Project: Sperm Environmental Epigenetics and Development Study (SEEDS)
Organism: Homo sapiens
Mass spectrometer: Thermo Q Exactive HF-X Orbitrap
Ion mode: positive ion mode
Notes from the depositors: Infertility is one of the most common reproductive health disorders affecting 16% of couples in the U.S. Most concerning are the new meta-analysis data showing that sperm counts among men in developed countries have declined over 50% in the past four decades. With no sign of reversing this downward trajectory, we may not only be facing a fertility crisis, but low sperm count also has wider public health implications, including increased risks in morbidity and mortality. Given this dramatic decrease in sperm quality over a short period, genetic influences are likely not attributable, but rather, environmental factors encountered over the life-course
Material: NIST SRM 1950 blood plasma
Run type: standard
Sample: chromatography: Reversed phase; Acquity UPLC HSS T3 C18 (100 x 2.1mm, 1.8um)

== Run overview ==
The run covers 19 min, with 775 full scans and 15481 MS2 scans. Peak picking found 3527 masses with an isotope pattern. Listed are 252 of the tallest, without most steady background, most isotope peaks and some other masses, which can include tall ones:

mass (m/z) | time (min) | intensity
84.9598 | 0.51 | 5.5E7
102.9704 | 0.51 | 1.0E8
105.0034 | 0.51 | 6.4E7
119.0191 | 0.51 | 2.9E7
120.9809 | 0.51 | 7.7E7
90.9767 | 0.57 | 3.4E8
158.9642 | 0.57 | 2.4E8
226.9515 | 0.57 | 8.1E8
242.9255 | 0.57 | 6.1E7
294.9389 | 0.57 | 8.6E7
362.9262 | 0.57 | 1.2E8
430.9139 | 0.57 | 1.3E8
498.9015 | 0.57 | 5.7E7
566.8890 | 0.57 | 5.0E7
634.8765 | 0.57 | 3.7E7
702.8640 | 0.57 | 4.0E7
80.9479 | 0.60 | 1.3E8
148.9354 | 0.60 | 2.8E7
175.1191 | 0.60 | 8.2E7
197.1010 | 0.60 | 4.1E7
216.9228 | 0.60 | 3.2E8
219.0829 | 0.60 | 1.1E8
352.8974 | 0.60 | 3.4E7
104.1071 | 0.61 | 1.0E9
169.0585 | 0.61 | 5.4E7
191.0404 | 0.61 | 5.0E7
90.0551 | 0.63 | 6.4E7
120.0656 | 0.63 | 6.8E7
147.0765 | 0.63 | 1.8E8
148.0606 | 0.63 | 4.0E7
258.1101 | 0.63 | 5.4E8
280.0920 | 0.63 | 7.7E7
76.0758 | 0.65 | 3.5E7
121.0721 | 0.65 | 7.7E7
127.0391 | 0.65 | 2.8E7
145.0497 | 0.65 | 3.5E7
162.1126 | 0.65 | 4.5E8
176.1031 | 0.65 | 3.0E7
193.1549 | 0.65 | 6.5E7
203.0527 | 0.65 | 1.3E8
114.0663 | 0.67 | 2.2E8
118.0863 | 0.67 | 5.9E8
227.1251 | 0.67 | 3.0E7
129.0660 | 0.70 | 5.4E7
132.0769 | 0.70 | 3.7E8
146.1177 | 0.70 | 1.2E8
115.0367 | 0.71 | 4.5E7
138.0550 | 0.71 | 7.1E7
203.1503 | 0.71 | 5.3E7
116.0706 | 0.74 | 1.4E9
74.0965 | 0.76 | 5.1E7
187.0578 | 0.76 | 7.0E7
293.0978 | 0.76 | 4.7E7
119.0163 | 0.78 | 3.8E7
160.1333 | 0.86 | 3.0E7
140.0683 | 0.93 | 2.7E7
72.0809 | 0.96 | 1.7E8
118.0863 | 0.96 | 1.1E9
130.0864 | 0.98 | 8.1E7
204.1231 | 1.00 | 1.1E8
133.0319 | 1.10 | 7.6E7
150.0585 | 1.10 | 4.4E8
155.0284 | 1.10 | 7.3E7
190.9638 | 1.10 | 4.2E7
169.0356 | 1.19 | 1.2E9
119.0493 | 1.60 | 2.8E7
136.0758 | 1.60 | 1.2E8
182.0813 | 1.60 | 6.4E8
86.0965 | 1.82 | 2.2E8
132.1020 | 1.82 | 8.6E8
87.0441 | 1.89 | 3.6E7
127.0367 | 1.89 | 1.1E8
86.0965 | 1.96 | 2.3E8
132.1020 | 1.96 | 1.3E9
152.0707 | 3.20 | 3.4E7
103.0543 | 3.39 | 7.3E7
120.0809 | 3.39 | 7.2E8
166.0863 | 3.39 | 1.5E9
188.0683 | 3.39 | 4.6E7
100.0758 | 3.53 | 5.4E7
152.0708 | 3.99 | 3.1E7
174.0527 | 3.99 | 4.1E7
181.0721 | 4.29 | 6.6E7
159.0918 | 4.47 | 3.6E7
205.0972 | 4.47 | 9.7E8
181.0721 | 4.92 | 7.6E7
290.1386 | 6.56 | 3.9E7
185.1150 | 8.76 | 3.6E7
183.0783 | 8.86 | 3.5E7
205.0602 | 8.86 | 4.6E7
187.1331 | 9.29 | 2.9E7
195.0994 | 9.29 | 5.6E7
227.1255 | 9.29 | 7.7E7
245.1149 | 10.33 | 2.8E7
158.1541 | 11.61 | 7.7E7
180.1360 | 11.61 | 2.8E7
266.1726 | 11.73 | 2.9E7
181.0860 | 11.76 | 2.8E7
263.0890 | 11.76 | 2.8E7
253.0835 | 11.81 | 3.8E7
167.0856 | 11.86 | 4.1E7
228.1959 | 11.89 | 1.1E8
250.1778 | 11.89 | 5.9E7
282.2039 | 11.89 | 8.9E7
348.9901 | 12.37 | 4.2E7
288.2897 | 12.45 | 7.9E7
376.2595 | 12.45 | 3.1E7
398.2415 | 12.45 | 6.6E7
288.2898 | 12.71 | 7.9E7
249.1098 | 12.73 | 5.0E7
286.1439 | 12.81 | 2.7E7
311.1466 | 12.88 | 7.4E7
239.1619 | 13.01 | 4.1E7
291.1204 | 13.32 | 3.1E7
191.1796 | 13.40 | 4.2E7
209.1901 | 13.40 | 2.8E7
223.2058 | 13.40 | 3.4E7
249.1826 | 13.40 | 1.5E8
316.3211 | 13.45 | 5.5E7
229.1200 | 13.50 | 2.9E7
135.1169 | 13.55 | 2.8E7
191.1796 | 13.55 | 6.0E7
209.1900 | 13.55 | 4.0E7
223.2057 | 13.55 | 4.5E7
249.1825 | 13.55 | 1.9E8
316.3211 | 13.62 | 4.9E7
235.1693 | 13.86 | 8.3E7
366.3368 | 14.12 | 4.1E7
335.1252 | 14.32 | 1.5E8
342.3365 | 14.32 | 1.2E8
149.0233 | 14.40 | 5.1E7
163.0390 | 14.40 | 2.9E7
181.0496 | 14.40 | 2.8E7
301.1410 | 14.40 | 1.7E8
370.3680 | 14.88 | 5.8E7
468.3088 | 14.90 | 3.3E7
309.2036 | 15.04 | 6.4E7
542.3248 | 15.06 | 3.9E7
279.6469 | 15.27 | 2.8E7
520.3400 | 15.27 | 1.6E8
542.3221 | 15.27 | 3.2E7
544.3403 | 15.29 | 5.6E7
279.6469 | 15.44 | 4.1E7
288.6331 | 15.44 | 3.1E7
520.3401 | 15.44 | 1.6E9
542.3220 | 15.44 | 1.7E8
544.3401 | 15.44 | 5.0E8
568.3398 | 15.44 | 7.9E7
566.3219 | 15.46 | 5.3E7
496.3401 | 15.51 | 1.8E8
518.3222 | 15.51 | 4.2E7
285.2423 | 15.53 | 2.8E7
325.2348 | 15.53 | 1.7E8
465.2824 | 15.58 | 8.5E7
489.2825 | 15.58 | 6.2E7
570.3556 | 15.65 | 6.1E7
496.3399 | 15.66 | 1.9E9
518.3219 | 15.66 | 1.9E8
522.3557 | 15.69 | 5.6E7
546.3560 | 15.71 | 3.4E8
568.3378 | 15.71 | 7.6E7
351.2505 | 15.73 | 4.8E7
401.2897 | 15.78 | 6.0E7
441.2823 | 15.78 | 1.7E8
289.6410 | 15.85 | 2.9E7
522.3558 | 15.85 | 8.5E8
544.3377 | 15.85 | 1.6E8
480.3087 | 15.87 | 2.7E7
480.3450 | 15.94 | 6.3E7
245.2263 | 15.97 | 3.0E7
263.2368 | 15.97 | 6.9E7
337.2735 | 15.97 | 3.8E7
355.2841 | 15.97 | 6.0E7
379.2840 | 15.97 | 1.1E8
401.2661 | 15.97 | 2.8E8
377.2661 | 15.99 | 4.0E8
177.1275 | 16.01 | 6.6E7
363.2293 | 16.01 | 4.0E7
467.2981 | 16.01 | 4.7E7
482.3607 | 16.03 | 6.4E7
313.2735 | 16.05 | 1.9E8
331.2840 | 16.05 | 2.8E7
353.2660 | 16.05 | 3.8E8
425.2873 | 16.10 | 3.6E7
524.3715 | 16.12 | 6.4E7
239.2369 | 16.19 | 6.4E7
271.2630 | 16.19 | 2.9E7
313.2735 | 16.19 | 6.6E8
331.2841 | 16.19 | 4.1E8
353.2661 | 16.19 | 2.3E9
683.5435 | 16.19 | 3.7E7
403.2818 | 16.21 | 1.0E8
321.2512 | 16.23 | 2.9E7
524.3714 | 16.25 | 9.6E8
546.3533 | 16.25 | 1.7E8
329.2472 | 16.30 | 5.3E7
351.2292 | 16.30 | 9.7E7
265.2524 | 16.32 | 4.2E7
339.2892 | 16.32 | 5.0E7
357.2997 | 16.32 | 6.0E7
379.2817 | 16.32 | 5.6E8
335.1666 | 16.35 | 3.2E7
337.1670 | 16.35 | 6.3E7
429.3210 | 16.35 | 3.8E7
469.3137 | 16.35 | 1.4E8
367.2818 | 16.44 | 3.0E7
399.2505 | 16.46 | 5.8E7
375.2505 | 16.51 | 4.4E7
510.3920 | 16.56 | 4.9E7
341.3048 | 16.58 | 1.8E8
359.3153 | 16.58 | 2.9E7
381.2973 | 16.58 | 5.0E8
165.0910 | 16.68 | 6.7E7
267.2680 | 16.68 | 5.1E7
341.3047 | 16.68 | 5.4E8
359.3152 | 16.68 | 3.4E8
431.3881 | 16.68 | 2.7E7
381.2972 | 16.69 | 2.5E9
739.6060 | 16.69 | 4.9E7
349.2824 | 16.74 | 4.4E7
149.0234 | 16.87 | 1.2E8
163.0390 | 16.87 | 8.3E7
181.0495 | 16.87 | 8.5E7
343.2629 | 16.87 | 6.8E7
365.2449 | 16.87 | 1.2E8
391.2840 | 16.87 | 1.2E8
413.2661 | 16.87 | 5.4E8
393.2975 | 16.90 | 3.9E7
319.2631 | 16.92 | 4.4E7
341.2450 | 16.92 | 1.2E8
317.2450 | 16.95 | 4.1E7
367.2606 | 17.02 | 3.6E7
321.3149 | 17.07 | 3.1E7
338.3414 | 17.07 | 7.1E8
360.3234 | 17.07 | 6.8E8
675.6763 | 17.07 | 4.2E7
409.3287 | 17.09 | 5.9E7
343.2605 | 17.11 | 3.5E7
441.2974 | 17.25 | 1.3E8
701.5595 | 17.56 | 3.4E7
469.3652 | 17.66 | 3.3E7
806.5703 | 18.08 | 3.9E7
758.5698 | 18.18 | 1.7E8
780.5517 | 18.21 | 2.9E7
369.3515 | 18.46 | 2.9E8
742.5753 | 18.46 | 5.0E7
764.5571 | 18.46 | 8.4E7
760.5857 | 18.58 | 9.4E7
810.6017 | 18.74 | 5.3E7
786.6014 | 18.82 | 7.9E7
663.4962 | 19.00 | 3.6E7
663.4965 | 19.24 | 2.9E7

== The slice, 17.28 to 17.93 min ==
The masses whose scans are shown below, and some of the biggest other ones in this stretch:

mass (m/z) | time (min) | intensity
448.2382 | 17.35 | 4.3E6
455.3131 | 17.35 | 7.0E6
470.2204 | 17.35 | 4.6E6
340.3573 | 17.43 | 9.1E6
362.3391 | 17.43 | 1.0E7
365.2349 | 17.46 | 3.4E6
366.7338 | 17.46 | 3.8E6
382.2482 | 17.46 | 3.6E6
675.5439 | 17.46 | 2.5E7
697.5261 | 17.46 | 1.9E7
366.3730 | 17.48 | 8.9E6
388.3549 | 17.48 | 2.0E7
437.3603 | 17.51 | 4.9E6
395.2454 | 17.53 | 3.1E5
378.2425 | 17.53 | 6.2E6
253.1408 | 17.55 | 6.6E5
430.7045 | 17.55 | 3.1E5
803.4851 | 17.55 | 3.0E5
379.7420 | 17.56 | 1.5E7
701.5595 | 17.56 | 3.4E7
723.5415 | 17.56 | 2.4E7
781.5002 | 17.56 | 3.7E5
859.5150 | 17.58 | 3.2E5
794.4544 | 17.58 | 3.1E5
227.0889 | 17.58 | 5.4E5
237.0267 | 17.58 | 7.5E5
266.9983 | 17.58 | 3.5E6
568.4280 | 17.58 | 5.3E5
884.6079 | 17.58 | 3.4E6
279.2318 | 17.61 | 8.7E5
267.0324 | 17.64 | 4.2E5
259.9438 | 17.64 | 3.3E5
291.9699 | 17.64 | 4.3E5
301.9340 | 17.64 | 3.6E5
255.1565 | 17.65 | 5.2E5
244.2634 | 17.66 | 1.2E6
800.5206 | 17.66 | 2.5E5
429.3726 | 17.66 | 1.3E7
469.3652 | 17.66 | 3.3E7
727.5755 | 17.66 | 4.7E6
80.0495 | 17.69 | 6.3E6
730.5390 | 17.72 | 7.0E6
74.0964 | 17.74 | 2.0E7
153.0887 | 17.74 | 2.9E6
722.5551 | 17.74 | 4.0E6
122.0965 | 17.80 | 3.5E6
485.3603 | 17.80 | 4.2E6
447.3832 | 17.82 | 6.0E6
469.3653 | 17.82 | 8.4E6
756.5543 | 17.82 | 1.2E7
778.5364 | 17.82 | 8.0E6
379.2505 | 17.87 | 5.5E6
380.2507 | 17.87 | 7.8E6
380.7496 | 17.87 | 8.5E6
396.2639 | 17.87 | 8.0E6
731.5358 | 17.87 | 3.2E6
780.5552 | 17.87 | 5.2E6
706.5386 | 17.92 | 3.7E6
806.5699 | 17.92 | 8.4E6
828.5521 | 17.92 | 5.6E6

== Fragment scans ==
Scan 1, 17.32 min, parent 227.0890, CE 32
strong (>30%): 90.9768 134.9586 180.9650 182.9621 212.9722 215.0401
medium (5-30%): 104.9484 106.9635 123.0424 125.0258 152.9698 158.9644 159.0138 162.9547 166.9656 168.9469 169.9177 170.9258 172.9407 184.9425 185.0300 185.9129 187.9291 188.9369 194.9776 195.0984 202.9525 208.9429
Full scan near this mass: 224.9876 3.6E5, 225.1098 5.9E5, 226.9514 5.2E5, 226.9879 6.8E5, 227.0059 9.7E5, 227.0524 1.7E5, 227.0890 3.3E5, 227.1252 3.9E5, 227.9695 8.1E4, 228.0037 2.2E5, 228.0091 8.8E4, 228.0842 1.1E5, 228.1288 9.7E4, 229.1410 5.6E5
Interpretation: Likely inorganic or metal-containing ion. (p = 0.80) The spectrum may be mixed.

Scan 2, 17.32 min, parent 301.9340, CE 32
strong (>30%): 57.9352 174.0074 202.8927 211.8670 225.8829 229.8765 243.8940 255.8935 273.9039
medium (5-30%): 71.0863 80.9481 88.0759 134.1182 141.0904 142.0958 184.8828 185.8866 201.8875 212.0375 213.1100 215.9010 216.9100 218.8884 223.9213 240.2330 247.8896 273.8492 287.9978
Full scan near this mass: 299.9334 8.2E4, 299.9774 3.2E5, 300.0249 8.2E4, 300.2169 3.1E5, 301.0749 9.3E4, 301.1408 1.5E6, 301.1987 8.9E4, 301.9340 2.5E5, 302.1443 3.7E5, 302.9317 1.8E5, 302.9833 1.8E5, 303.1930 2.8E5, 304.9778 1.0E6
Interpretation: Likely inorganic or metal-containing ion. (p = 0.80) The spectrum may be mixed.

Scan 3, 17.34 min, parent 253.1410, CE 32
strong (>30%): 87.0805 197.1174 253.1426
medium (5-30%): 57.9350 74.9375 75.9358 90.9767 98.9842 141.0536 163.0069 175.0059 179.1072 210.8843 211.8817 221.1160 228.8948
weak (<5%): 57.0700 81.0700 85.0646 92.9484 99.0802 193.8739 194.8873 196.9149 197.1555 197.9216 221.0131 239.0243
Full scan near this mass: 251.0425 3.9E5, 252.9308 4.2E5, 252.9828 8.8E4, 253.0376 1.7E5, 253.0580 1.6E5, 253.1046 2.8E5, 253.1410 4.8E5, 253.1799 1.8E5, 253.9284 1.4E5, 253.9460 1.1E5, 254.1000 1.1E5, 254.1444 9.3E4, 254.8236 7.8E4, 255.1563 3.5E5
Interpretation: Best ion formula, uncertain: C12H22NaO4+. The call may need more than this one scan. (p = 0.71) The spectrum may be mixed.
Annotated peaks: 57.0700 C4H9+; 81.0700 C6H9+; 85.0646 C5H9O+; 87.0805 C5H11O+; 99.0802 C6H11O+; 179.1072 C11H15O2+; 197.1174 C11H17O3+; 221.1160 C11H18NaO3+ (CH4O lost); 253.1426 C12H22NaO4+ precursor

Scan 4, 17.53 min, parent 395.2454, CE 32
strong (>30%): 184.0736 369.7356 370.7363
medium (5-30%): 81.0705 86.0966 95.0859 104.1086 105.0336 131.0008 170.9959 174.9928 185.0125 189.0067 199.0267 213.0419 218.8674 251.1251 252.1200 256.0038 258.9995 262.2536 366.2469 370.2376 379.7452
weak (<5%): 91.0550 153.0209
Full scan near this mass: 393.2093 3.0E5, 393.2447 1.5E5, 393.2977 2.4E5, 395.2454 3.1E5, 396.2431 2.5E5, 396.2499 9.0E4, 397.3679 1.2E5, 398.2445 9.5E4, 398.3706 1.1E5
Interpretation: Fragments with one fitting formula: 95.0859 C7H11+, 86.0966 C5H12N+, 81.0705 C6H9+.

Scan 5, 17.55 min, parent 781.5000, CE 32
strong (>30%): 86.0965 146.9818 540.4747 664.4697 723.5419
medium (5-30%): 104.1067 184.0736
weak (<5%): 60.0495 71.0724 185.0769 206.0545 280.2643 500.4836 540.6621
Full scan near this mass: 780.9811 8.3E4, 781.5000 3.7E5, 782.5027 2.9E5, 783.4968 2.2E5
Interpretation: Fragments with one fitting formula: 104.1067 C5H14NO+, 86.0965 C5H12N+.

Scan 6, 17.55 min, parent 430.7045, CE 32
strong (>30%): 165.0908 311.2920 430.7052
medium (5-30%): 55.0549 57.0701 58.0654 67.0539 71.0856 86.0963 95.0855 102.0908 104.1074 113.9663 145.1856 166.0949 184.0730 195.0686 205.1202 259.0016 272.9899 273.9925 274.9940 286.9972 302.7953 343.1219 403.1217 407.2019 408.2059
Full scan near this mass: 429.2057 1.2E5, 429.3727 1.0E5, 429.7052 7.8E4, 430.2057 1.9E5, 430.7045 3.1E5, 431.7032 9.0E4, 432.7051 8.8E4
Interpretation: Fragments with one fitting formula: 104.1074 C5H14NO+, 95.0855 C7H11+, 86.0963 C5H12N+, 71.0856 C5H11+, 67.0539 C5H7+, 58.0654 C3H8N+, 57.0701 C4H9+. Often a marker: 104.1074 (choline); isomers are possible.

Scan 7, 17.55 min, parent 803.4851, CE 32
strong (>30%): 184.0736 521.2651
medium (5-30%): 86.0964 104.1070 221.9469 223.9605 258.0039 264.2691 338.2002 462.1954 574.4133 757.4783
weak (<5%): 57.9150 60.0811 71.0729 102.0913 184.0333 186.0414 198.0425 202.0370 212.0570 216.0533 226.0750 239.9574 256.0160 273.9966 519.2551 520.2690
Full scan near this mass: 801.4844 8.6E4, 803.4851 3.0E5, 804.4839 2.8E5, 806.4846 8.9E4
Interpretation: Losses from the precursor: CH2O2 to 757.4783. Fragments with one fitting formula: 104.1070 C5H14NO+, 86.0964 C5H12N+. Often a marker: 104.1070 (choline); isomers are possible.

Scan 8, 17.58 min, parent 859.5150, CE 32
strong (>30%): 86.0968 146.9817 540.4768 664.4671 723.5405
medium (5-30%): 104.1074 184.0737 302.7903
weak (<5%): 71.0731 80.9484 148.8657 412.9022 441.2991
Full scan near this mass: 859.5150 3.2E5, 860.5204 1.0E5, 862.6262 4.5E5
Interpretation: Fragments with one fitting formula: 104.1074 C5H14NO+, 86.0968 C5H12N+.

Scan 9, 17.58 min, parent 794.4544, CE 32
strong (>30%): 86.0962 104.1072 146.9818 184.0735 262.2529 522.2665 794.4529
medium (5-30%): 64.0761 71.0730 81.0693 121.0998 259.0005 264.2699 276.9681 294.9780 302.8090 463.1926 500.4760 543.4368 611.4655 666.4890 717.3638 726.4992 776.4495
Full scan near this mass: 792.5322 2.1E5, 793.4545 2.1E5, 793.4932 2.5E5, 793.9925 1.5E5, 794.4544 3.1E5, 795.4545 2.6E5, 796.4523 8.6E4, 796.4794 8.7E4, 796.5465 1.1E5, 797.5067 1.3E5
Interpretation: Fragments with one fitting formula: 104.1072 C5H14NO+, 86.0962 C5H12N+. Often a marker: 104.1072 (choline); isomers are possible.

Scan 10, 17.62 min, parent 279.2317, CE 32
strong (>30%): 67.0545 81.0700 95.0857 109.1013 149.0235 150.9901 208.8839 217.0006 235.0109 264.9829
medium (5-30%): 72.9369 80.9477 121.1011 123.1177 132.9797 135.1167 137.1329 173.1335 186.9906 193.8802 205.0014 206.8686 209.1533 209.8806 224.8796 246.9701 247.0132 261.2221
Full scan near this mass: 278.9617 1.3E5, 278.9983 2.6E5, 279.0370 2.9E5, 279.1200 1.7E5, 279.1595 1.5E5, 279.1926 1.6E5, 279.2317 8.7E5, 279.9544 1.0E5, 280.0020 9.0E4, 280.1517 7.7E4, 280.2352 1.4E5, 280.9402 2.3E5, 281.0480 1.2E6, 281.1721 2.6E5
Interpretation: Fragments with one fitting formula: 137.1329 C10H17+, 135.1167 C10H15+, 121.1011 C9H13+, 109.1013 C8H13+, 95.0857 C7H11+, 81.0700 C6H9+, 67.0545 C5H7+. The spectrum may be mixed.

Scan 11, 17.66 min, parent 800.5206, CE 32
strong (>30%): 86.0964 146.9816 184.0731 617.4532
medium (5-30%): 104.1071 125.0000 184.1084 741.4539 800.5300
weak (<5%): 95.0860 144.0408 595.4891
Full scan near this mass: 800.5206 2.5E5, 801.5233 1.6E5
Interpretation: Best ion formula, uncertain: C44H76NNaO8P+. (p = 0.81).
Annotated peaks: 86.0964 C5H12N+; 95.0860 C7H11+; 104.1071 C5H14NO+; 146.9816 C2H5NaO4P+; 595.4891 C43H63O+; 800.5300 C44H76NNaO8P+ precursor

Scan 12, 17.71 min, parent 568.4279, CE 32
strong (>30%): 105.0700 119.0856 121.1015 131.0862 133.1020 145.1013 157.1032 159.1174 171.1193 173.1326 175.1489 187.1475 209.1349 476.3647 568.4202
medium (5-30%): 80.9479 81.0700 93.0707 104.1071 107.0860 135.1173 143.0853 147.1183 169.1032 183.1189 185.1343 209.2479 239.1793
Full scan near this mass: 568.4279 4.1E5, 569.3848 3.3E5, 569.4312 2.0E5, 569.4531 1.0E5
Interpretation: Fragments with one fitting formula: 173.1326 C13H17+, 159.1174 C12H15+, 145.1013 C11H13+, 143.0853 C11H11+, 135.1173 C10H15+, 131.0862 C10H11+, 121.1015 C9H13+, 119.0856 C9H11+, 107.0860 C8H11+, 105.0700 C8H9+, 104.1071 C5H14NO+, 81.0700 C6H9+. Often a marker: 104.1071 (choline); isomers are possible.

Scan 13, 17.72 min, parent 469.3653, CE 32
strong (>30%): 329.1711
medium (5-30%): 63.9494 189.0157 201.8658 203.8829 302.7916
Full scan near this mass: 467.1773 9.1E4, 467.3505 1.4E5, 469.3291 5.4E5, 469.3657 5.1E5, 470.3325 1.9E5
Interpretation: Best ion formula, uncertain: C29H50NaO3+. Another ion of the same compound would help confirm this. The spectrum may be mixed.

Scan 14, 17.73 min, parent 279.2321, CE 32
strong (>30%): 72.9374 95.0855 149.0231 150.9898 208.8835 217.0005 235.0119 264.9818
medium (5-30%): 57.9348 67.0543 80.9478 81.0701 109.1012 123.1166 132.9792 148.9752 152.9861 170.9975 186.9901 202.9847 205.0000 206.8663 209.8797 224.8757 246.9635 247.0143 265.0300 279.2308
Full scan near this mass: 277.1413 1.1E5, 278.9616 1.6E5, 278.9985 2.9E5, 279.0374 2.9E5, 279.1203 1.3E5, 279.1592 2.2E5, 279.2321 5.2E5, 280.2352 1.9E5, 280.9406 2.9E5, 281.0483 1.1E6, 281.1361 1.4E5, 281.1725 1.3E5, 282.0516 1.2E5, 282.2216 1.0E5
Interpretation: The ion is C18H31O2+. A better scan would help confirm this. Much of the strong signal is not assigned to this ion. The spectrum may be mixed.

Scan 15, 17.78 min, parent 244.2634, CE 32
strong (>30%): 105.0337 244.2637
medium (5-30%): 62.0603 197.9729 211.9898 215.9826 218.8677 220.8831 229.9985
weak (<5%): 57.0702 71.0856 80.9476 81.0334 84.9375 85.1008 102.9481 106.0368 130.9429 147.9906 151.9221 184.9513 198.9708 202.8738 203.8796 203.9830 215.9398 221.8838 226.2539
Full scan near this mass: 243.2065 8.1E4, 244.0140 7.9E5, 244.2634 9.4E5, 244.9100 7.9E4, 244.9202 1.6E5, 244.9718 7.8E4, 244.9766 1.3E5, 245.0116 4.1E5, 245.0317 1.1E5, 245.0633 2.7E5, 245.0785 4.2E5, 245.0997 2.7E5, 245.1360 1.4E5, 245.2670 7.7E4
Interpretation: Ion C15H34NO+, likely [M+H]+ of C15H33NO; structure open. The spectrum may be mixed.

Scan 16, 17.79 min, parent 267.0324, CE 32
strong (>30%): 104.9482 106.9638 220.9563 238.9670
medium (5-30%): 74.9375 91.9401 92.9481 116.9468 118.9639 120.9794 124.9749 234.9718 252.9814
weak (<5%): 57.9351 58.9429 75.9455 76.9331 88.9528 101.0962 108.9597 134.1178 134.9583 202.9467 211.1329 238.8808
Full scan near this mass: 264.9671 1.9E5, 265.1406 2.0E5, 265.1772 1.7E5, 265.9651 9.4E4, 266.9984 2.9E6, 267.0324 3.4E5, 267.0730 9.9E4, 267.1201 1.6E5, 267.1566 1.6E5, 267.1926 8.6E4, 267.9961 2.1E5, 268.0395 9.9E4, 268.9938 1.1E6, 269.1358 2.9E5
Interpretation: Likely inorganic or metal-containing ion. (p = 0.80) The spectrum may be mixed.

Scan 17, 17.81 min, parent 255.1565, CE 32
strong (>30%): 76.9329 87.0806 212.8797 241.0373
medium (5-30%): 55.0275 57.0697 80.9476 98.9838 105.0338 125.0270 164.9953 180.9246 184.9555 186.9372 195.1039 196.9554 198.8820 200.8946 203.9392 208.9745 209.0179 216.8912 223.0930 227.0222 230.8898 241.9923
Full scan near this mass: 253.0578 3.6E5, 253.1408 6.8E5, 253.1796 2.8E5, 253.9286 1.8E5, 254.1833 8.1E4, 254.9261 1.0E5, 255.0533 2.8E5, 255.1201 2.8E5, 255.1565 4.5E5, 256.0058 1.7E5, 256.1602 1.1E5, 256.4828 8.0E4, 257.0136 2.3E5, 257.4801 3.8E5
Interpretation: Fragments with one fitting formula: 87.0806 C5H11O+, 57.0697 C4H9+. The spectrum may be mixed.

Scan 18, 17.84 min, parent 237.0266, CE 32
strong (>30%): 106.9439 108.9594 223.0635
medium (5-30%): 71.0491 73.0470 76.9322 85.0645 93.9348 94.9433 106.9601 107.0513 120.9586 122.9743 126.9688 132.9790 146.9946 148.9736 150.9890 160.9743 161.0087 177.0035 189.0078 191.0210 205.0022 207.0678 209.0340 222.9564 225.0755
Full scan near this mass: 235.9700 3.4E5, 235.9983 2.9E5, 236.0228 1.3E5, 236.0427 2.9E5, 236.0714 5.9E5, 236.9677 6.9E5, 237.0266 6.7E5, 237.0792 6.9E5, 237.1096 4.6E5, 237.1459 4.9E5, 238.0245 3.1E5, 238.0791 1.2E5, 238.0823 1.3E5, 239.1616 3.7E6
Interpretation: Fragments with one fitting formula: 85.0645 C5H9O+, 71.0491 C4H7O+. The spectrum may be mixed.

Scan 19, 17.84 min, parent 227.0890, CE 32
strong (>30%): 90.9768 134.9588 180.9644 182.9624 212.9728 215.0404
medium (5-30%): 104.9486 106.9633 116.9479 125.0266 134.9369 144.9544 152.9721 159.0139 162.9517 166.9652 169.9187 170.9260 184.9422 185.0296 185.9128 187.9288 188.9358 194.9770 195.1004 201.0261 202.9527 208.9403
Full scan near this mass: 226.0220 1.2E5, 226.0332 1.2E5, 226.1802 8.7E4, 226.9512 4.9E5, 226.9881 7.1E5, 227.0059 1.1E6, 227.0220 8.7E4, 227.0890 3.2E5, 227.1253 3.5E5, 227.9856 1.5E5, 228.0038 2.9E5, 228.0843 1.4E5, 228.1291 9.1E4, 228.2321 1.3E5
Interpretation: Likely inorganic or metal-containing ion. (p = 0.80) The spectrum may be mixed.

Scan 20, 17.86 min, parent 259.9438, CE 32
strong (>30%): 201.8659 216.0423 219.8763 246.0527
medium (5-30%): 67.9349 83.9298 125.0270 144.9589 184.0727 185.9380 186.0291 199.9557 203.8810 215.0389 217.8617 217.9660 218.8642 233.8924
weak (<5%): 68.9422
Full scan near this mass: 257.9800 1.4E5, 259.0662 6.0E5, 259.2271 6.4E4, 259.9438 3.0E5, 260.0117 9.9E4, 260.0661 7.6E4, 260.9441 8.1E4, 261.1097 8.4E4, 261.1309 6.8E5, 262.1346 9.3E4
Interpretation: Likely inorganic or metal-containing ion. (p = 0.80)

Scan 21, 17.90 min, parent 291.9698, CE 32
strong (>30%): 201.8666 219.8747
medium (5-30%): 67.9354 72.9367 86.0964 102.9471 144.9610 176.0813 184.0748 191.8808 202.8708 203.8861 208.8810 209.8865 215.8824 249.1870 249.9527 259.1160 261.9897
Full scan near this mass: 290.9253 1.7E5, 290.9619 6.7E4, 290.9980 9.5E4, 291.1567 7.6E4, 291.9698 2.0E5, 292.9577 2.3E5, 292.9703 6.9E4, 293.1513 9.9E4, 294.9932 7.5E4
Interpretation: Likely inorganic or metal-containing ion. (p = 0.80)

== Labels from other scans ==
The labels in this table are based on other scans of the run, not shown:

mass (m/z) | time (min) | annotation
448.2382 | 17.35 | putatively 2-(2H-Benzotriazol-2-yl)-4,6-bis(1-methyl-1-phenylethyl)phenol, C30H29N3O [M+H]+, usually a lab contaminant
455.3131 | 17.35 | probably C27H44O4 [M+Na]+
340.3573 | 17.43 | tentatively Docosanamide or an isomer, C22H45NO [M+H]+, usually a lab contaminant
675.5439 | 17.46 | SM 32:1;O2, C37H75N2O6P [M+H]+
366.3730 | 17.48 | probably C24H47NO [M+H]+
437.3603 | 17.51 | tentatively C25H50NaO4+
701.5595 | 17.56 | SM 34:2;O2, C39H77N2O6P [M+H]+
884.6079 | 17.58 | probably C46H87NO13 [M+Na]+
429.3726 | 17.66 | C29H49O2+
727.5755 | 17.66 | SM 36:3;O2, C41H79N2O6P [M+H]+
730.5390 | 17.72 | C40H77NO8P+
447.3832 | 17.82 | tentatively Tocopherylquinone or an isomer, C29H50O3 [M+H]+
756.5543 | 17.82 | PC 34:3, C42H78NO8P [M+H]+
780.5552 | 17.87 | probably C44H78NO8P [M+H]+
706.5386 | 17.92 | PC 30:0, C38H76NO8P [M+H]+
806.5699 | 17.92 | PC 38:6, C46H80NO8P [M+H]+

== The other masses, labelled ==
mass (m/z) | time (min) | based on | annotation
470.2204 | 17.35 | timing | probably [M+Na]+ of the molecule that gives 448.2382 (C30H29N3O), usually a lab contaminant
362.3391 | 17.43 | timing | probably [M+Na]+ of the molecule that gives 340.3573 (tentatively Docosanamide or an isomer), usually a lab contaminant
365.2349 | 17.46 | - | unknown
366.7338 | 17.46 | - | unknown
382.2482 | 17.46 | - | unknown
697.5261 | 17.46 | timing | probably [M+Na]+ of the molecule that gives 675.5439 (SM 32:1;O2)
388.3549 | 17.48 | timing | probably [M+Na]+ of the molecule that gives 366.3730 (C24H47NO)
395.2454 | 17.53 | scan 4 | unknown
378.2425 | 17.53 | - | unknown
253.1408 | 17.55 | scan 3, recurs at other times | tentatively C12H22NaO4+ (the spectrum may be mixed) (perhaps background, or a peak's tail)
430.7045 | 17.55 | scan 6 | unknown
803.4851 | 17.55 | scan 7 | unknown
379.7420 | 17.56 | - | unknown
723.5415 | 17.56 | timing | probably [M+Na]+ of the molecule that gives 701.5595 (SM 34:2;O2)
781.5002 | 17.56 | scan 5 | unknown
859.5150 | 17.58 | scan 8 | unknown
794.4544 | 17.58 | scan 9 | unknown
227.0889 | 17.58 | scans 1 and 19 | probably an inorganic or metal-containing ion
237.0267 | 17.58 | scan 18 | unknown
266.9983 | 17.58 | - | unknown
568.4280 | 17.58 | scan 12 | unknown
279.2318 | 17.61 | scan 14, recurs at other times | probably C18H31O2+ (the spectrum may be mixed) (perhaps background, or a peak's tail)
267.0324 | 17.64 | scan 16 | probably an inorganic or metal-containing ion
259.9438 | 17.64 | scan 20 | probably an inorganic or metal-containing ion
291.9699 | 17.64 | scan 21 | probably an inorganic or metal-containing ion
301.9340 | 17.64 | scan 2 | probably an inorganic or metal-containing ion
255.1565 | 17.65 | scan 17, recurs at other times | unknown (perhaps background, or a peak's tail)
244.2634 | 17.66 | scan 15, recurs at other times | probably C15H33NO [M+H]+ (the spectrum may be mixed) (perhaps background, or a peak's tail)
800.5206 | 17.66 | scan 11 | tentatively C44H76NNaO8P+
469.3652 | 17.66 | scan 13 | tentatively C29H50NaO3+ (the spectrum may be mixed)
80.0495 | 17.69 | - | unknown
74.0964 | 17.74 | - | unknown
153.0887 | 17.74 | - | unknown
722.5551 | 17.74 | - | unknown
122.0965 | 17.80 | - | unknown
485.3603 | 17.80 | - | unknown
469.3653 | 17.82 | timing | probably [M+Na]+ of the molecule that gives 447.3832 (tentatively Tocopherylquinone or an isomer)
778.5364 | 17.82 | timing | probably [M+Na]+ of the molecule that gives 756.5543 (PC 34:3)
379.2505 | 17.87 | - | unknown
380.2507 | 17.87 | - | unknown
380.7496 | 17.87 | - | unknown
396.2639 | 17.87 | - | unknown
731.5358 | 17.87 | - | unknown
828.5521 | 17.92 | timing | probably [M+Na]+ of the molecule that gives 806.5699 (PC 38:6)

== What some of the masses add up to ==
- At 17.35 min, 2 masses probably come from one molecule, putatively 2-(2H-Benzotriazol-2-yl)-4,6-bis(1-methyl-1-phenylethyl)phenol (C30H29N3O), usually a lab contaminant: 448.2382 [M+H]+ and 470.2204 [M+Na]+.
- At 17.43 min, 2 masses probably come from one molecule, tentatively Docosanamide or an isomer (C22H45NO), usually a lab contaminant: 340.3573 [M+H]+ and 362.3391 [M+Na]+.
- At 17.46 min, 2 masses probably come from one molecule, SM 32:1;O2 (C37H75N2O6P): 675.5439 [M+H]+ and 697.5261 [M+Na]+.
- At 17.48 min, 2 masses probably come from one molecule, C24H47NO: 366.3730 [M+H]+ and 388.3549 [M+Na]+.
- At 17.56 min, 2 masses probably come from one molecule, SM 34:2;O2 (C39H77N2O6P): 701.5595 [M+H]+ and 723.5415 [M+Na]+.
- At 17.82 min, 2 masses probably come from one molecule, PC 34:3 (C42H78NO8P): 756.5543 [M+H]+ and 778.5364 [M+Na]+.
- At 17.82 min, 2 masses probably come from one molecule, tentatively Tocopherylquinone or an isomer (C29H50O3): 447.3832 [M+H]+ and 469.3653 [M+Na]+.
- At 17.92 min, 2 masses probably come from one molecule, PC 38:6 (C46H80NO8P): 806.5699 [M+H]+ and 828.5521 [M+Na]+.